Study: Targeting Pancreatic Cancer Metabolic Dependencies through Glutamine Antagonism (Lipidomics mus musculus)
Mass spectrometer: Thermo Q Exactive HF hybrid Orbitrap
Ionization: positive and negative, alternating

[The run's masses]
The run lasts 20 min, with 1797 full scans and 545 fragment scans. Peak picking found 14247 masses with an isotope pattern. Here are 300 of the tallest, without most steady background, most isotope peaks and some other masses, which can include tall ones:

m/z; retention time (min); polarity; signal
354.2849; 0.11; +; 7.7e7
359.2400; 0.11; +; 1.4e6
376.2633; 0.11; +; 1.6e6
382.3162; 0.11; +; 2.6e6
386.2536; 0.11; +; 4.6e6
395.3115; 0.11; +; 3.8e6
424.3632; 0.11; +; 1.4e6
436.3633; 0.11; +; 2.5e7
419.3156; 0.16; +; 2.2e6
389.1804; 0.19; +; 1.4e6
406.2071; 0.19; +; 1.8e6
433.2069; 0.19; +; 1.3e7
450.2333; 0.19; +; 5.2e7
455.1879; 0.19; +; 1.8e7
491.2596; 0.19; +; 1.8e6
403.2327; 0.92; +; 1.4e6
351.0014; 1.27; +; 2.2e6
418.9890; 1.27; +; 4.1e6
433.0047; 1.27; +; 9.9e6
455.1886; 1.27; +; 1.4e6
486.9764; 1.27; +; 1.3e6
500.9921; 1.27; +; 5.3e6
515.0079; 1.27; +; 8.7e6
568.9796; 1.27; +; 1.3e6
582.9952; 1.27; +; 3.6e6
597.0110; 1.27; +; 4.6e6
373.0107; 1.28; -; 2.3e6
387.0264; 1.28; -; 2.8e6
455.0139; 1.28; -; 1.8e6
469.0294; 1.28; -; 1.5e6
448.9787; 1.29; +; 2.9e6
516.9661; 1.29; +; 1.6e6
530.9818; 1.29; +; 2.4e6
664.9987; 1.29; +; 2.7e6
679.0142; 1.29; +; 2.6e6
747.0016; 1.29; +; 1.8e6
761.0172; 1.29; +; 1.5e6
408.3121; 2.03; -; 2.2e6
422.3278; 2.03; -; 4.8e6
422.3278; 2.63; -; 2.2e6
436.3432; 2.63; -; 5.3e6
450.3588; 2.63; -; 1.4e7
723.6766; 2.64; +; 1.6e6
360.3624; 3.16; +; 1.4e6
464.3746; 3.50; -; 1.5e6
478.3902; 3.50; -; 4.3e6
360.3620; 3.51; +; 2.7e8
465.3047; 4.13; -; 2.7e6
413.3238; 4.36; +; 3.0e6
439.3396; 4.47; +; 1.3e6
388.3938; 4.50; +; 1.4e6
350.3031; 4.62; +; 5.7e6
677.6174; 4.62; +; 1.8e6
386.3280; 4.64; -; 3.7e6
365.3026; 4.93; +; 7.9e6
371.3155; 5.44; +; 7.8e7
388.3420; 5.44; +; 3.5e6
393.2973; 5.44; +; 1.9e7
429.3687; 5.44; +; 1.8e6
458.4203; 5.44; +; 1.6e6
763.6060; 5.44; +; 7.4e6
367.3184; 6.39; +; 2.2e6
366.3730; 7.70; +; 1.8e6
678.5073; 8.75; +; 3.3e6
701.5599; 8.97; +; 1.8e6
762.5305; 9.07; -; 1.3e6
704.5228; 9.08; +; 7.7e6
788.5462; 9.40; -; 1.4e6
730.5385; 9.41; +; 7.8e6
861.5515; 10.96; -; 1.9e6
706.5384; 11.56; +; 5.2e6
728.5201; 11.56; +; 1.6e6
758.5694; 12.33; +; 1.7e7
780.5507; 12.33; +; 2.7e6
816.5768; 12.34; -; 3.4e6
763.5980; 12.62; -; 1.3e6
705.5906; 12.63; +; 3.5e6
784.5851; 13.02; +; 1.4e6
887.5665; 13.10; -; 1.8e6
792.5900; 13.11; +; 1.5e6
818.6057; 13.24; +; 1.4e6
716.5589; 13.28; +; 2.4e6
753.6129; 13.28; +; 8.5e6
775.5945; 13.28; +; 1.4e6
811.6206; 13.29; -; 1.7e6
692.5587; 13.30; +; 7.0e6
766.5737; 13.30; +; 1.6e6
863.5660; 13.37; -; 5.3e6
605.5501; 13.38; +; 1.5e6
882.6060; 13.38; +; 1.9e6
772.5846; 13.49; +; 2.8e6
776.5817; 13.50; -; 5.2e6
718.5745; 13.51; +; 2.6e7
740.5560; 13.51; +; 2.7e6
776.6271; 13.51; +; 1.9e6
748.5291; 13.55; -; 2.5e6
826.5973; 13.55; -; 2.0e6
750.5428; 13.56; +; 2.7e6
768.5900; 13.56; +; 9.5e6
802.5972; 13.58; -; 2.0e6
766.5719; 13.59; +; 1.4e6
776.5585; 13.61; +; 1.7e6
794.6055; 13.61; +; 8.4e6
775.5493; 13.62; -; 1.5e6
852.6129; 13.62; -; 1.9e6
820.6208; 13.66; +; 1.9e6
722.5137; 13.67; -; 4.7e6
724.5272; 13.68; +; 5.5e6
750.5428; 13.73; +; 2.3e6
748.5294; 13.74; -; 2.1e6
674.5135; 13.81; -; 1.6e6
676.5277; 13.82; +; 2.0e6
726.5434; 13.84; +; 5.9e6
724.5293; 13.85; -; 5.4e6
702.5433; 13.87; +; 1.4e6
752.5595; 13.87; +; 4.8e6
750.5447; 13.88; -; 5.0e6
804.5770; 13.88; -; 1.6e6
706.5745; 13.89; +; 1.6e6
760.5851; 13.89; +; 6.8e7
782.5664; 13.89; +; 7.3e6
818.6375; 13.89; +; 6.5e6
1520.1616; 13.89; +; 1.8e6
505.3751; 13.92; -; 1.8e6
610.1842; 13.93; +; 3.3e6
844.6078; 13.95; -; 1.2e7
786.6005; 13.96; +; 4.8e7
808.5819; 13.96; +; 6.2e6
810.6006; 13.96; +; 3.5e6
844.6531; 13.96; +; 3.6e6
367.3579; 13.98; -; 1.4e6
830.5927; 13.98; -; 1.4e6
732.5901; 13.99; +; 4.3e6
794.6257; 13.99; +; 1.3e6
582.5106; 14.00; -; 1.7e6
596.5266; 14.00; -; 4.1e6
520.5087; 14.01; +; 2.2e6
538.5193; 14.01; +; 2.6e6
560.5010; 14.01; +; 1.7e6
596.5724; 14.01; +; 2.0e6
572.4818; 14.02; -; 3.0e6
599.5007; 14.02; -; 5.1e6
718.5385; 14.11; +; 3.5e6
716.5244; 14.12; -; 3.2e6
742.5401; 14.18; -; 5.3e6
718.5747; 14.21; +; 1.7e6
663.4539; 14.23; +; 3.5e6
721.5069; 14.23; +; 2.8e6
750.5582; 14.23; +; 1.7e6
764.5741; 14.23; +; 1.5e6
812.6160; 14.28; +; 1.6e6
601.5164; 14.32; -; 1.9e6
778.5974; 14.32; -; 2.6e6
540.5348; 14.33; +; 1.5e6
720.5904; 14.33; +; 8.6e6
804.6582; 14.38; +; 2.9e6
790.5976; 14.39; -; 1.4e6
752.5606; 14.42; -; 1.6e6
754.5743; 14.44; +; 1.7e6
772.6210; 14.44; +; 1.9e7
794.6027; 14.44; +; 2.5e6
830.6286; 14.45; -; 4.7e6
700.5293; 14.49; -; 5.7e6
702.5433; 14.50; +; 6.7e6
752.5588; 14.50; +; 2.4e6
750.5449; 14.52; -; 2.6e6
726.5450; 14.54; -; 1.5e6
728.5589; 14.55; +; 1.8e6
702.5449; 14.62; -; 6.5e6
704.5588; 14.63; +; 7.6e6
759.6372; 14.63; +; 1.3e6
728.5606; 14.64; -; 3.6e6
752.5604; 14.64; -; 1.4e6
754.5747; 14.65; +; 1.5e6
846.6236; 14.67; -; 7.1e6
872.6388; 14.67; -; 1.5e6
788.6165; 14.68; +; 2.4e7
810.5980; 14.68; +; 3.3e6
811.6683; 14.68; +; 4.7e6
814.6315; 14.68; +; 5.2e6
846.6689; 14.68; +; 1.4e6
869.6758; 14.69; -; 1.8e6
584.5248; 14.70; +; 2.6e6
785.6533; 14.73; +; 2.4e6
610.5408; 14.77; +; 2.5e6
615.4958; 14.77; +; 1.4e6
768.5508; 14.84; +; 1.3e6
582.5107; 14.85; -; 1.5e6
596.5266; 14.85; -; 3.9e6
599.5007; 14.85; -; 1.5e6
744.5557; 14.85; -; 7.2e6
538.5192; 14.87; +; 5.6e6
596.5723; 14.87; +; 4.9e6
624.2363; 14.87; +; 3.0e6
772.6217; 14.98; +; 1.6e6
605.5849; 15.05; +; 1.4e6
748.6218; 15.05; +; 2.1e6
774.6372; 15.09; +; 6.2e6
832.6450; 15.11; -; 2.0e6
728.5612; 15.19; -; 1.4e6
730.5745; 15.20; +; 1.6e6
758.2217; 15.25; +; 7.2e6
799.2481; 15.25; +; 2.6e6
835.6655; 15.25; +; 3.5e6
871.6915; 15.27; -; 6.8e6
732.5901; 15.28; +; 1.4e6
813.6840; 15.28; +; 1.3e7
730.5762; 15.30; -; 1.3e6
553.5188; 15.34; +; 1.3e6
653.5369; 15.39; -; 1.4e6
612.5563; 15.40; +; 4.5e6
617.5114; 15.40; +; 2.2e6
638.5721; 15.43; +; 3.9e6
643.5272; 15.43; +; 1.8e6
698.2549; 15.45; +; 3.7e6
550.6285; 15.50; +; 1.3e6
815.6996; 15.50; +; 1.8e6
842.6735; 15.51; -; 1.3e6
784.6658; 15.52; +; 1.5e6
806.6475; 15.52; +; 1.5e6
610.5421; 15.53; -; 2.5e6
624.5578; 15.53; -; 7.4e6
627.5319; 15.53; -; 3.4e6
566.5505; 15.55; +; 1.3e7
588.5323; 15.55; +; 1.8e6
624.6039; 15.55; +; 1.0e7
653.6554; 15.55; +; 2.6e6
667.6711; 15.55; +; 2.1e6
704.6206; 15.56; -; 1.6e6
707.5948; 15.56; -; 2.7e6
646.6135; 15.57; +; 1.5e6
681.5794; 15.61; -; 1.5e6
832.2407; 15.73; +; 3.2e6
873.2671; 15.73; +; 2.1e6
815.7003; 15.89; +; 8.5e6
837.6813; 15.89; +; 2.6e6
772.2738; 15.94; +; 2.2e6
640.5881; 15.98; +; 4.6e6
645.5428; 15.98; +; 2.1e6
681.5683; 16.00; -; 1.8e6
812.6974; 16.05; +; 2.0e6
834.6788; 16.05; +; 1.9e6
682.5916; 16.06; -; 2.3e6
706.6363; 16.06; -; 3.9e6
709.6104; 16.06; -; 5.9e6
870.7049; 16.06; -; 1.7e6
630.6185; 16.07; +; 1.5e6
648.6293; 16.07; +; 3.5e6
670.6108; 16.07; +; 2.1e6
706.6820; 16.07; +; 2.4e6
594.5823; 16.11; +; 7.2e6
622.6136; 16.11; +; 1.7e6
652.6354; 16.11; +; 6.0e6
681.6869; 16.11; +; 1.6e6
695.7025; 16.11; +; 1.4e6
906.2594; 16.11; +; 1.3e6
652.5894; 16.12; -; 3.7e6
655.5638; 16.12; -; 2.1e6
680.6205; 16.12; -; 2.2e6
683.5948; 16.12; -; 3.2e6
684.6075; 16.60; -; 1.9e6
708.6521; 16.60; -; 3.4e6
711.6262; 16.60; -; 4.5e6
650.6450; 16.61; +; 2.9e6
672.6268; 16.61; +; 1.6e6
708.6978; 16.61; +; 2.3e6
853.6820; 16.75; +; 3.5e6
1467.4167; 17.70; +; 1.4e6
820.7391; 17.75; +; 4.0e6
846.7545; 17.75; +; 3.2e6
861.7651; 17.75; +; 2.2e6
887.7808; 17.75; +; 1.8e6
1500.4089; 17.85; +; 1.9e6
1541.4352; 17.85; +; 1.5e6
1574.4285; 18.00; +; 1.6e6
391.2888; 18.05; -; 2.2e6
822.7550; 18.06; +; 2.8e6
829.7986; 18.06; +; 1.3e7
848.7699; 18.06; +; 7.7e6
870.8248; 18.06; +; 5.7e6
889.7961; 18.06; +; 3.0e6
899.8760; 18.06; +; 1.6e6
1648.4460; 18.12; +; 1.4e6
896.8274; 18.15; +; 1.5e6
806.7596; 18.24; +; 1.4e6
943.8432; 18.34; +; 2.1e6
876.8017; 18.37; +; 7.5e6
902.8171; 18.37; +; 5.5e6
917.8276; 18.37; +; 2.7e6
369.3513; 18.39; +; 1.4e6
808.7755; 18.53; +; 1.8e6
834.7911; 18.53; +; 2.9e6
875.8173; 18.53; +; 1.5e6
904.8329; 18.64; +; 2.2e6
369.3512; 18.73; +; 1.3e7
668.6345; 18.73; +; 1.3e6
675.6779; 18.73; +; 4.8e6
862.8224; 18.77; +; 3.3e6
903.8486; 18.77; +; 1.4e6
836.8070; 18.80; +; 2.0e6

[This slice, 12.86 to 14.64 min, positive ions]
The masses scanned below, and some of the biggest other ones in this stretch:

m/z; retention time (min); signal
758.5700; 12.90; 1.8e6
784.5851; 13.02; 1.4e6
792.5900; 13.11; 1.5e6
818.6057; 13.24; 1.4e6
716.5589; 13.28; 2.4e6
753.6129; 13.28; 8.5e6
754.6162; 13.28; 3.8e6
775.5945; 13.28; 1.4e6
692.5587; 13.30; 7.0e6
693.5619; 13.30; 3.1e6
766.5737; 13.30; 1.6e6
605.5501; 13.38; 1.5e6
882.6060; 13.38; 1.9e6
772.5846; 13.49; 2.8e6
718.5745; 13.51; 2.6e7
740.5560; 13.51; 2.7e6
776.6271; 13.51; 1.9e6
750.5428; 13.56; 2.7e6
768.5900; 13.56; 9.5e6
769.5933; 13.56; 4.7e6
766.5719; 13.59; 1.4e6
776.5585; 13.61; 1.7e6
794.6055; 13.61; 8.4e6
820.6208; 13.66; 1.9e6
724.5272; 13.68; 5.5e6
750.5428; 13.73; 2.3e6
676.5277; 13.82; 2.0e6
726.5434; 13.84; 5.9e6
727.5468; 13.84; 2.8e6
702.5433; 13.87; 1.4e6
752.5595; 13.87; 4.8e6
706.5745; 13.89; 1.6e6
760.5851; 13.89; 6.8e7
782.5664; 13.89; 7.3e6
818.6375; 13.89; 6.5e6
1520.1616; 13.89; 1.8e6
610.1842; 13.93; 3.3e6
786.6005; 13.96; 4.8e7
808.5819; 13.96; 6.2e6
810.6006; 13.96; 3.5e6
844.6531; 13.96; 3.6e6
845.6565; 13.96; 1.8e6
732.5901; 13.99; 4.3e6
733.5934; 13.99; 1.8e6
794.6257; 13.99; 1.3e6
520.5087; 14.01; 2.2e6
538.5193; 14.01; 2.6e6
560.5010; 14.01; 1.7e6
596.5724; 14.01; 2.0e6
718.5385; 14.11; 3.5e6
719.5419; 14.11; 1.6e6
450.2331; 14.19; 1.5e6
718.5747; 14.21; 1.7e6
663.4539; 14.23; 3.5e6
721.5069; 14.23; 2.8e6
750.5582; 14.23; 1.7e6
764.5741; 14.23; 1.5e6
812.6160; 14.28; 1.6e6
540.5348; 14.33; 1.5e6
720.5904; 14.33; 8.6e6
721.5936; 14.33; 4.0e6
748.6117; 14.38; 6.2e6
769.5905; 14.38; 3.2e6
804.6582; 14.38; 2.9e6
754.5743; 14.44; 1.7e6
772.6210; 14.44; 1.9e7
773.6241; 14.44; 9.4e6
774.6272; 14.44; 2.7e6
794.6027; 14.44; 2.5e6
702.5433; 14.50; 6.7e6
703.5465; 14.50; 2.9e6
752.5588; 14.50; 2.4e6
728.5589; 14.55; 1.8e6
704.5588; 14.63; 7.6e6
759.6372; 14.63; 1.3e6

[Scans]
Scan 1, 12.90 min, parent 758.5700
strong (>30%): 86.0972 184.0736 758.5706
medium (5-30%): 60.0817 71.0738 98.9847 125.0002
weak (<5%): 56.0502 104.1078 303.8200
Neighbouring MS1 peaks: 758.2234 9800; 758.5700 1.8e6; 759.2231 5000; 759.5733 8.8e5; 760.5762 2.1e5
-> Level 3: PC 34:2 | C42H80NO8P | [M+H]+.
Peaks: m/z 758.5706 precursor; m/z 184.0736 C5H15NO4P+; m/z 125.0002 C2H6O4P+; m/z 98.9847 H4O4P+; m/z 86.0972 C5H12N+; m/z 60.0817 C3H10N+

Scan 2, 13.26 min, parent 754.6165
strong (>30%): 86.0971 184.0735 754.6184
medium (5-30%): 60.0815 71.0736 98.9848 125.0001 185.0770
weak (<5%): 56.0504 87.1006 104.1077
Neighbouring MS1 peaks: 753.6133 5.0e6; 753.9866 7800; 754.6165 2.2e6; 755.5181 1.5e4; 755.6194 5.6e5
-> Low-mass fragments fit 86.0971 C5H12N+, 60.0815 C3H10N+. No formula scored well. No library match.

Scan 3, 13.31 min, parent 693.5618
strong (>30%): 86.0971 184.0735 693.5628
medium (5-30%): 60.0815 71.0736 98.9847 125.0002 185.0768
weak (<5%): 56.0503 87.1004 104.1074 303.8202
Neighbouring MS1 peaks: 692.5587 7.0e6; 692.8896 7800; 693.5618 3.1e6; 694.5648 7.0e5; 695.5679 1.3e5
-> Lipid PC O-30:0 (C38H78NO7P, [M+H]+); chains and positions are not fixed. What was isolated is the M+1 isotope of that ion. Confidence 0.92.

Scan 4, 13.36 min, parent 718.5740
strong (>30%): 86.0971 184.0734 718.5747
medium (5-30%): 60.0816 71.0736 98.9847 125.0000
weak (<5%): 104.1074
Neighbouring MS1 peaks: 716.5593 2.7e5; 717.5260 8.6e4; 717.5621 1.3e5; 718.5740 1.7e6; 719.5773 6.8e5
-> ether phosphatidylcholine; PC O-32:1; C40H80NO7P; [M+H]+.
Peaks: m/z 718.5747 precursor; m/z 125.0000 C2H6O4P+; m/z 98.9847 H4O4P+; m/z 86.0971 C5H12N+; m/z 60.0816 C3H10N+

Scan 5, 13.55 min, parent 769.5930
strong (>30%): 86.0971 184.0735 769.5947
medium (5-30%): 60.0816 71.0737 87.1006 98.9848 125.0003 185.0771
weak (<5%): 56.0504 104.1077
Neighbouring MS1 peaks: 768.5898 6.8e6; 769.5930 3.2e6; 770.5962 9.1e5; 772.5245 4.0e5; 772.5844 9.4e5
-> Likely the lipid PC O-36:4 (C44H82NO7P, [M+H]+). What was isolated is the M+1 isotope of that ion. Confidence 0.90.

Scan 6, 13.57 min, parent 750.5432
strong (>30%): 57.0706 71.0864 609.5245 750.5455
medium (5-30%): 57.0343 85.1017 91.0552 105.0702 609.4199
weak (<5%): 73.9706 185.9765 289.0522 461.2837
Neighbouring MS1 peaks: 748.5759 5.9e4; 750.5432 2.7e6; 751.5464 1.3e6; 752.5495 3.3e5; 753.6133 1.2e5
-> Composition C43H77NO7P+; not identified further. Confidence 0.96. Class: Glycerophospholipids.
Peaks: m/z 750.5455 precursor; m/z 461.2837 C27H42O4P+; m/z 105.0702 C8H9+; m/z 91.0552 C7H7+; m/z 85.1017 C6H13+; m/z 71.0864 C5H11+; m/z 57.0706 C4H9+; m/z 57.0343 C3H5O+

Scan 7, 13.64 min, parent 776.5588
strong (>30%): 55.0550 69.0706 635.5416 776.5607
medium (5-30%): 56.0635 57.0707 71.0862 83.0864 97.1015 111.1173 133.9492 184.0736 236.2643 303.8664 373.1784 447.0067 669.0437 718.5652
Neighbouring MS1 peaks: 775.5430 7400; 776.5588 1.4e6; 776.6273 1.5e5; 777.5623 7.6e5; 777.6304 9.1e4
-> Low-mass fragments fit 111.1173 C8H15+, 97.1015 C7H13+, 83.0864 C6H11+, 71.0862 C5H11+, 69.0706 C5H9+, 55.0550 C4H7+. No formula scored well. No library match.

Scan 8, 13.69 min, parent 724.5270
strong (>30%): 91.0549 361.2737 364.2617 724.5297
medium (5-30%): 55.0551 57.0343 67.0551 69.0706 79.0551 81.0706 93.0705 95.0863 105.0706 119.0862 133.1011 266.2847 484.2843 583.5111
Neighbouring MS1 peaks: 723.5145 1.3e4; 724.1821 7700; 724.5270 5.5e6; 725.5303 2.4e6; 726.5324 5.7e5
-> Composition C41H75NO7P+; not identified further. Confidence 1.00. Class: Glycerophospholipids.
Peaks: m/z 724.5297 precursor; m/z 583.5111 C39H67O3+; m/z 484.2843 C25H43NO6P+; m/z 133.1011 C10H13+; m/z 119.0862 C9H11+; m/z 105.0706 C8H9+; m/z 95.0863 C7H11+; m/z 93.0705 C7H9+; m/z 91.0549 C7H7+; m/z 81.0706 C6H9+; m/z 79.0551 C6H7+; m/z 69.0706 C5H9+; m/z 67.0551 C5H7+; m/z 57.0343 C3H5O+; m/z 55.0551 C4H7+

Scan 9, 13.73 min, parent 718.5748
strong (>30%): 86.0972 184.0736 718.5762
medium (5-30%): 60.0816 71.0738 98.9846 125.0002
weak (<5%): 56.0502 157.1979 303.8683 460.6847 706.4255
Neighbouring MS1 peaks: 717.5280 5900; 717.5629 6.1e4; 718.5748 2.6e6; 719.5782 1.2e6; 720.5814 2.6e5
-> ether phosphatidylcholine; PC O-32:1; C40H80NO7P; [M+H]+.
Peaks: m/z 718.5762 precursor; m/z 184.0736 C5H15NO4P+; m/z 125.0002 C2H6O4P+; m/z 98.9846 H4O4P+; m/z 86.0972 C5H12N+; m/z 60.0816 C3H10N+

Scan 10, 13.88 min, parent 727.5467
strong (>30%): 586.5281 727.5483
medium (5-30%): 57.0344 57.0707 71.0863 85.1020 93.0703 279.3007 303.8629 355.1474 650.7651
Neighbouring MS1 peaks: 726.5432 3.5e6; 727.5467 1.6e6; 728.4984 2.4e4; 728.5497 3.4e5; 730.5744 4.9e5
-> Composition C41H77NO7P+; not identified further. Confidence 0.96. Class: Glycerophospholipids. What was isolated is the M+1 isotope of that ion.

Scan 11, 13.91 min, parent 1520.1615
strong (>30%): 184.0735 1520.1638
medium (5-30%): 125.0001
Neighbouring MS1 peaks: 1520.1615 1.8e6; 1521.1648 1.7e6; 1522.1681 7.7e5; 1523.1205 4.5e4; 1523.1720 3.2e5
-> A weak lead: PC 34:1, C42H82NO8P, [2M+H]+. This ion alone may not settle the call. Confidence 0.56.
Peaks: m/z 1520.1638 precursor; m/z 184.0735 C5H15NO4P+; m/z 125.0001 C2H6O4P+

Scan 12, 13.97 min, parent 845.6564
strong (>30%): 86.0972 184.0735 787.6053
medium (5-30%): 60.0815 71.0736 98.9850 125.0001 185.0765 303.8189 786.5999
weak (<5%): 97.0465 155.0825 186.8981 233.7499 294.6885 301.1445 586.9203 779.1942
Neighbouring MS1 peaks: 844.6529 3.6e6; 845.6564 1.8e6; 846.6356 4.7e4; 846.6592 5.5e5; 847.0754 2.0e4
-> Low-mass fragments fit 86.0972 C5H12N+, 60.0815 C3H10N+. No formula scored well. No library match.

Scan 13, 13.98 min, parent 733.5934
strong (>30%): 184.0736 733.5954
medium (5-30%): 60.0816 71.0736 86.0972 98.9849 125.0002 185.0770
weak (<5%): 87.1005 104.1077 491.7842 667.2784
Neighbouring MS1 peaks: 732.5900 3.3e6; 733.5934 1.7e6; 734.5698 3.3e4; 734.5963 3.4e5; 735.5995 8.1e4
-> Lipid PC O-33:1 (C41H82NO7P, [M+H]+); chains and positions are not fixed. What was isolated is the M+1 isotope of that ion. Confidence 0.92.

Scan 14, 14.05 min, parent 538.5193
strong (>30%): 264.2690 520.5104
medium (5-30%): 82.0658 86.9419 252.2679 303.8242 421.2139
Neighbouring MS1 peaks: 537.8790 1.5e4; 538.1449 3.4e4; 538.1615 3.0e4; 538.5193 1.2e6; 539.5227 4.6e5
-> A weak lead: Cer 34:1;O2, C34H67NO3, [M+H]+.

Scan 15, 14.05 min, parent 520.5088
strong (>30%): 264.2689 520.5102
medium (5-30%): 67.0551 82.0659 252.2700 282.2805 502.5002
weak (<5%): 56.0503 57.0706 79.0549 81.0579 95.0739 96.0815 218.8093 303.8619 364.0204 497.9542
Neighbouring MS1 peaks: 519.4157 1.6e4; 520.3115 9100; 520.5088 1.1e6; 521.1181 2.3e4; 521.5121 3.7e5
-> Appears at about the same time as scan 14, and the two masses fit one molecule, C34H67NO3, as [M+H]+ there and [M+H-H2O]+ here. So this ion is probably C34H66NO2+.

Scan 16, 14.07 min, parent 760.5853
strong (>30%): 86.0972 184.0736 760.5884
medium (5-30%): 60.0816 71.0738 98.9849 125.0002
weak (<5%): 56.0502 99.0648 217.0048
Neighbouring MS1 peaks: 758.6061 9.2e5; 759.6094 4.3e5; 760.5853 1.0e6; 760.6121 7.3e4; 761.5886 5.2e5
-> Comes out with scan 11, and the two masses fit one molecule, C42H82NO8P, as [2M+H]+ there and [M+H]+ here. Level 3: PC 34:1 | C42H82NO8P | [M+H]+.
Peaks: m/z 760.5884 precursor; m/z 184.0736 C5H15NO4P+; m/z 125.0002 C2H6O4P+; m/z 98.9849 H4O4P+; m/z 86.0972 C5H12N+; m/z 60.0816 C3H10N+

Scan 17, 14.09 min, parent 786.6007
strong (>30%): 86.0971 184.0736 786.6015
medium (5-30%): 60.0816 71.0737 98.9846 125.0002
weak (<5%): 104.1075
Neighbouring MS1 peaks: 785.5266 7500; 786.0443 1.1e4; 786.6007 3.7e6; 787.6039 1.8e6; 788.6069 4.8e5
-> Lipid: PC 36:2 (C44H84NO8P, [M+H]+).
Peaks: m/z 786.6015 precursor; m/z 184.0736 C5H15NO4P+; m/z 125.0002 C2H6O4P+; m/z 98.9846 H4O4P+; m/z 86.0971 C5H12N+; m/z 60.0816 C3H10N+

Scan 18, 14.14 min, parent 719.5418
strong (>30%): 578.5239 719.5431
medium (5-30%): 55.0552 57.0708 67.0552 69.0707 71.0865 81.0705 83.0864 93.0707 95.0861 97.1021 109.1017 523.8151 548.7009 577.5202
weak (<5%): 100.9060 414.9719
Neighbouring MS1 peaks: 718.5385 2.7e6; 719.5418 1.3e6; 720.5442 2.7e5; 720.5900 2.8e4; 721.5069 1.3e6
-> Composition C39H77NO8P+; not identified further. Confidence 0.98. Class: Glycerophospholipids. What was isolated is the M+1 isotope of that ion.

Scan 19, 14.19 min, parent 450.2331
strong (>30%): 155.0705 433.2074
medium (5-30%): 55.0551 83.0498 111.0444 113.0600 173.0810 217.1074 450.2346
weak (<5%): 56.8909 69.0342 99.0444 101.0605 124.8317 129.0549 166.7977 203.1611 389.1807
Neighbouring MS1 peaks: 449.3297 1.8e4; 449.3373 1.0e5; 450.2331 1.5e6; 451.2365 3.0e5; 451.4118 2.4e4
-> Low-mass fragments fit 113.0600 C6H9O2+, 111.0444 C6H7O2+, 83.0498 C5H7O+. No formula scored well. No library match.

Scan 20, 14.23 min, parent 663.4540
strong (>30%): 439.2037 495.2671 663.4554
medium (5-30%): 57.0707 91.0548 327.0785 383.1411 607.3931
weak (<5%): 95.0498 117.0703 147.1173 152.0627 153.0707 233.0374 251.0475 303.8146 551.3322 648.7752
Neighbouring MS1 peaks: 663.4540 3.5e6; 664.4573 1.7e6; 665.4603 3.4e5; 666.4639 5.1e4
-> Low-mass fragments fit 95.0498 C6H7O+, 91.0548 C7H7+. No formula scored well. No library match.

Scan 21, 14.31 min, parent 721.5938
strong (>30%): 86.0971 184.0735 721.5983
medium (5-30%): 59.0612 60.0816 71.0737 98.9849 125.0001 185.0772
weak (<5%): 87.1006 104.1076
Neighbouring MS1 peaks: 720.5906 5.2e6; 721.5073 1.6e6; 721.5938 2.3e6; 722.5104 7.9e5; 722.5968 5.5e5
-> Composition C40H83NO7P+; not identified further. Confidence 0.98. Class: Glycerophospholipids. What was isolated is the M+1 isotope of that ion.

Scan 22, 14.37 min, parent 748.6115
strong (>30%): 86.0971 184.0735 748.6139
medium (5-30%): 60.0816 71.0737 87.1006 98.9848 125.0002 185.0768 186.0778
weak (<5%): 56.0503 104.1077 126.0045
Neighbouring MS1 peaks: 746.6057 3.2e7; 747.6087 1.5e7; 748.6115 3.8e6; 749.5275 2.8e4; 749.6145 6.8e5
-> Low-mass fragments fit 86.0971 C5H12N+, 60.0816 C3H10N+. No formula scored well. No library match.

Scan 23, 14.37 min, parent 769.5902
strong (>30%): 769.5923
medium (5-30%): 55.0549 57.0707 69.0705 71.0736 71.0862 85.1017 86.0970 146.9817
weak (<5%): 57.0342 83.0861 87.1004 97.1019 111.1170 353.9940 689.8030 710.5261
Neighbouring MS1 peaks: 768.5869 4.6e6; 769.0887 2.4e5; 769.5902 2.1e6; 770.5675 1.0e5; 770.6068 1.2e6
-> A weak lead: PC O-34:1, C42H84NO7P, [M+Na]+. What was isolated is the M+1 isotope of that ion. Confidence 0.61.

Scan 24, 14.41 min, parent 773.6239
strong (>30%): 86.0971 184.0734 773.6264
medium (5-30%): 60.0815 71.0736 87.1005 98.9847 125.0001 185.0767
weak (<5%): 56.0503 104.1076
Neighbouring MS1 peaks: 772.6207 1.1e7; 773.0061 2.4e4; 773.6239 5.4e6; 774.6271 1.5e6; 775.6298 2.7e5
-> Likely the lipid PC O-36:2 (C44H86NO7P, [M+H]+). What was isolated is the M+1 isotope of that ion. Confidence 0.89.

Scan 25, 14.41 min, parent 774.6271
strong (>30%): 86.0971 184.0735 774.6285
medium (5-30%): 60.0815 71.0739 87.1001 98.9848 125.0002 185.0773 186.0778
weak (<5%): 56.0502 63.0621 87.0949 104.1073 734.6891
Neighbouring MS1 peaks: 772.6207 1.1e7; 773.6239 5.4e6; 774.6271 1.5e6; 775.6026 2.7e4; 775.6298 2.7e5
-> Low-mass fragments fit 86.0971 C5H12N+, 60.0815 C3H10N+. No formula scored well. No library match.

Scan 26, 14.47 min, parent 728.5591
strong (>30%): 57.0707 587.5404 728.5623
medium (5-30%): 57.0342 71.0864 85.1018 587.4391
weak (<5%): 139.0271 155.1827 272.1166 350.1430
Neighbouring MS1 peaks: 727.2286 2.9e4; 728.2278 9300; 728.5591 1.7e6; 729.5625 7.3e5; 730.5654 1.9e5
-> Tentative composition C41H79NO7P+.

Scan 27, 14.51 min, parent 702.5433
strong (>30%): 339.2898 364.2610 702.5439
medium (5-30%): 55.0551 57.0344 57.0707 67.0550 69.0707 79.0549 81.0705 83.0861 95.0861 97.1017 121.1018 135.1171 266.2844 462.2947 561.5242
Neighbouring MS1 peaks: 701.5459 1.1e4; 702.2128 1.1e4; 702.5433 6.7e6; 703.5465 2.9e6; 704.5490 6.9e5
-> Composition C39H77NO7P+; not identified further.

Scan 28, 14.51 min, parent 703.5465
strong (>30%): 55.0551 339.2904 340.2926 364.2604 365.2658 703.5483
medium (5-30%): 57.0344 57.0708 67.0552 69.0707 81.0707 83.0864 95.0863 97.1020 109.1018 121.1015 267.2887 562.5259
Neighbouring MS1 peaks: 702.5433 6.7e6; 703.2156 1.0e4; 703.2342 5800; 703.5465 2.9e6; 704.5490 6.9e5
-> Composition C39H77NO7P+; not identified further. Confidence 0.97. Class: Glycerophospholipids. What was isolated is the M+1 isotope of that ion.

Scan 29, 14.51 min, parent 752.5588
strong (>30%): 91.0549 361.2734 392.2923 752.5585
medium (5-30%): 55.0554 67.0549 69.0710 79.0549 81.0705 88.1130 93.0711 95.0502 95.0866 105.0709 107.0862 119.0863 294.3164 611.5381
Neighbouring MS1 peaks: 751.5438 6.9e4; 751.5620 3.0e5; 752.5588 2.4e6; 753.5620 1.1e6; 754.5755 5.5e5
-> Low-mass fragments fit 119.0863 C9H11+, 107.0862 C8H11+, 105.0709 C8H9+, 95.0502 C6H7O+, 91.0549 C7H7+, 88.1130 C5H14N+, 81.0705 C6H9+, 79.0549 C6H7+, 67.0549 C5H7+. Possible markers: 91.0549 (benzyl or tropylium). No formula scored well. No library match.

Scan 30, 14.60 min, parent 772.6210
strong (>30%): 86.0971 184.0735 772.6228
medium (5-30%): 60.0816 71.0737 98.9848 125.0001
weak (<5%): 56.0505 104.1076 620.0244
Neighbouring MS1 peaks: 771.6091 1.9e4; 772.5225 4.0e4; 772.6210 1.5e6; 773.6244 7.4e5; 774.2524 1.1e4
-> Level 3: PC O-36:2 | C44H86NO7P | [M+H]+. Sum composition; the individual chains are not resolved.
Peaks: m/z 772.6228 precursor; m/z 184.0735 C5H15NO4P+; m/z 125.0001 C2H6O4P+; m/z 98.9848 H4O4P+; m/z 86.0971 C5H12N+; m/z 60.0816 C3H10N+

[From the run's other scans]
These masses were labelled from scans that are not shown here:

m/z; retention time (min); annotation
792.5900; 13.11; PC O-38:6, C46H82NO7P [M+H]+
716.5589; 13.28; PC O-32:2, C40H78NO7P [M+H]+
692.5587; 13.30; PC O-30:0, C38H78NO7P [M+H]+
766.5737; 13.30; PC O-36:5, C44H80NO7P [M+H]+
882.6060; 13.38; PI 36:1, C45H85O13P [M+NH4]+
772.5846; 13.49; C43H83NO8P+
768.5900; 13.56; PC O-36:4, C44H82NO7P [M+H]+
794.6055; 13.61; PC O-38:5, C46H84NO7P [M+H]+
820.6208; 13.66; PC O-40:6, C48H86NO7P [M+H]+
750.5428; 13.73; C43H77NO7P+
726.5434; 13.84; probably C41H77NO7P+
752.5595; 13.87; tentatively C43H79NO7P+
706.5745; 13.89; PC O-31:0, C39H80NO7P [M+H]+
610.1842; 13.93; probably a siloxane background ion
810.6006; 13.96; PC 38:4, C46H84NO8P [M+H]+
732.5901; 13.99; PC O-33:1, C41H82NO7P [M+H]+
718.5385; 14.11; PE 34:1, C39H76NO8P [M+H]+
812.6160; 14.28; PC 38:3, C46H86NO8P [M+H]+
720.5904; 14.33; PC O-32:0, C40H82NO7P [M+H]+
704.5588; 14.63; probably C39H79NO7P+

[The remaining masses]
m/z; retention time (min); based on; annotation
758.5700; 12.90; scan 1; PC 34:2, C42H80NO8P [M+H]+
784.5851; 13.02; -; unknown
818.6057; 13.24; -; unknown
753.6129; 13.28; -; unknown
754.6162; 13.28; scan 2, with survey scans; probably an isotope peak of 753.6129
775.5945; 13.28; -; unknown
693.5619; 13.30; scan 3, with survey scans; probably an isotope peak of 692.5587
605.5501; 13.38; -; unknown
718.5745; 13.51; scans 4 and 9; PC O-32:1, C40H80NO7P [M+H]+
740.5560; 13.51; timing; probably [M+Na]+ of the molecule that gives 718.5745 (PC O-32:1)
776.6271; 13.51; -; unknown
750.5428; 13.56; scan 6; C43H77NO7P+
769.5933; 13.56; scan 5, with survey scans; probably an isotope peak of 768.5900
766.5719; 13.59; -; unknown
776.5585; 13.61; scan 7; unknown
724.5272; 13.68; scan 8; C41H75NO7P+
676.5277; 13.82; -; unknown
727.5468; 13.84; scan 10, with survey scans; probably an isotope peak of 726.5434
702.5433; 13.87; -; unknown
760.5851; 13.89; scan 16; PC 34:1, C42H82NO8P [M+H]+
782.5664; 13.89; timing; probably [M+Na]+ of the molecule that gives 760.5851 (PC 34:1)
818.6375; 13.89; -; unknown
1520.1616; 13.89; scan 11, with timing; probably [2M+H]+ of the molecule that gives 760.5851 (PC 34:1)
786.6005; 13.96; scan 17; PC 36:2, C44H84NO8P [M+H]+
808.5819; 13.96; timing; probably [M+Na]+ of the molecule that gives 786.6005 (PC 36:2)
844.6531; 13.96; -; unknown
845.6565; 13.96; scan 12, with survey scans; probably an isotope peak of 844.6531
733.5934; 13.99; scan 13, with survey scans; probably an isotope peak of 732.5901
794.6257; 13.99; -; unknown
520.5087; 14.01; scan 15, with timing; probably [M+H-H2O]+ of the molecule that gives 538.5193 (tentatively Cer 34:1;O2)
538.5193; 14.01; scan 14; tentatively Cer 34:1;O2, C34H67NO3 [M+H]+
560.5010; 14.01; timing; probably [M+Na]+ of the molecule that gives 538.5193 (tentatively Cer 34:1;O2)
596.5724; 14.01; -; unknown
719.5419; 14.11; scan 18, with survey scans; probably an isotope peak of 718.5385
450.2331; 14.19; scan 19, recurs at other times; unknown (perhaps background, or a peak's tail)
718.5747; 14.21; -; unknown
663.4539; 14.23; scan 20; unknown
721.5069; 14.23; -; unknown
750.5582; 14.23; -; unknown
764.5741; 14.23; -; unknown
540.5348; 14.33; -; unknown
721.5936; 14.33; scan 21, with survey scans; probably an isotope peak of 720.5904
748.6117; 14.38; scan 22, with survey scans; probably an isotope peak of 746.6060
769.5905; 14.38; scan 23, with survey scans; probably an isotope peak of 768.5872
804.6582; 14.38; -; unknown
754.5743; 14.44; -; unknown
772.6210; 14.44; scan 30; PC O-36:2, C44H86NO7P [M+H]+
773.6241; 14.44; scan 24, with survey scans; probably an isotope peak of 772.6210
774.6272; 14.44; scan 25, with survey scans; probably an isotope peak of 772.6210
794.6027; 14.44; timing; probably [M+Na]+ of the molecule that gives 772.6210 (PC O-36:2)
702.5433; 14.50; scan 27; probably C39H77NO7P+
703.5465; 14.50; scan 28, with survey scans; probably an isotope peak of 702.5433
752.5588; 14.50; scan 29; unknown
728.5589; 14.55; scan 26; tentatively C41H79NO7P+
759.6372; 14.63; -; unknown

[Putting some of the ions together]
- At 13.51 min, 2 masses probably come from one molecule, PC O-32:1 (C40H80NO7P): 718.5745 [M+H]+ and 740.5560 [M+Na]+.
- At 13.89 min, 3 masses probably come from one molecule, PC 34:1 (C42H82NO8P): 760.5851 [M+H]+, 782.5664 [M+Na]+ and 1520.1616 [2M+H]+.
- At 13.96 min, 2 masses probably come from one molecule, PC 36:2 (C44H84NO8P): 786.6005 [M+H]+ and 808.5819 [M+Na]+.
- At 14.01 min, 3 masses probably come from one molecule, tentatively Cer 34:1;O2 (C34H67NO3): 538.5193 [M+H]+, 560.5010 [M+Na]+ and 520.5087 [M+H-H2O]+.
- At 14.44 min, 2 masses probably come from one molecule, PC O-36:2 (C44H86NO7P): 772.6210 [M+H]+ and 794.6027 [M+Na]+.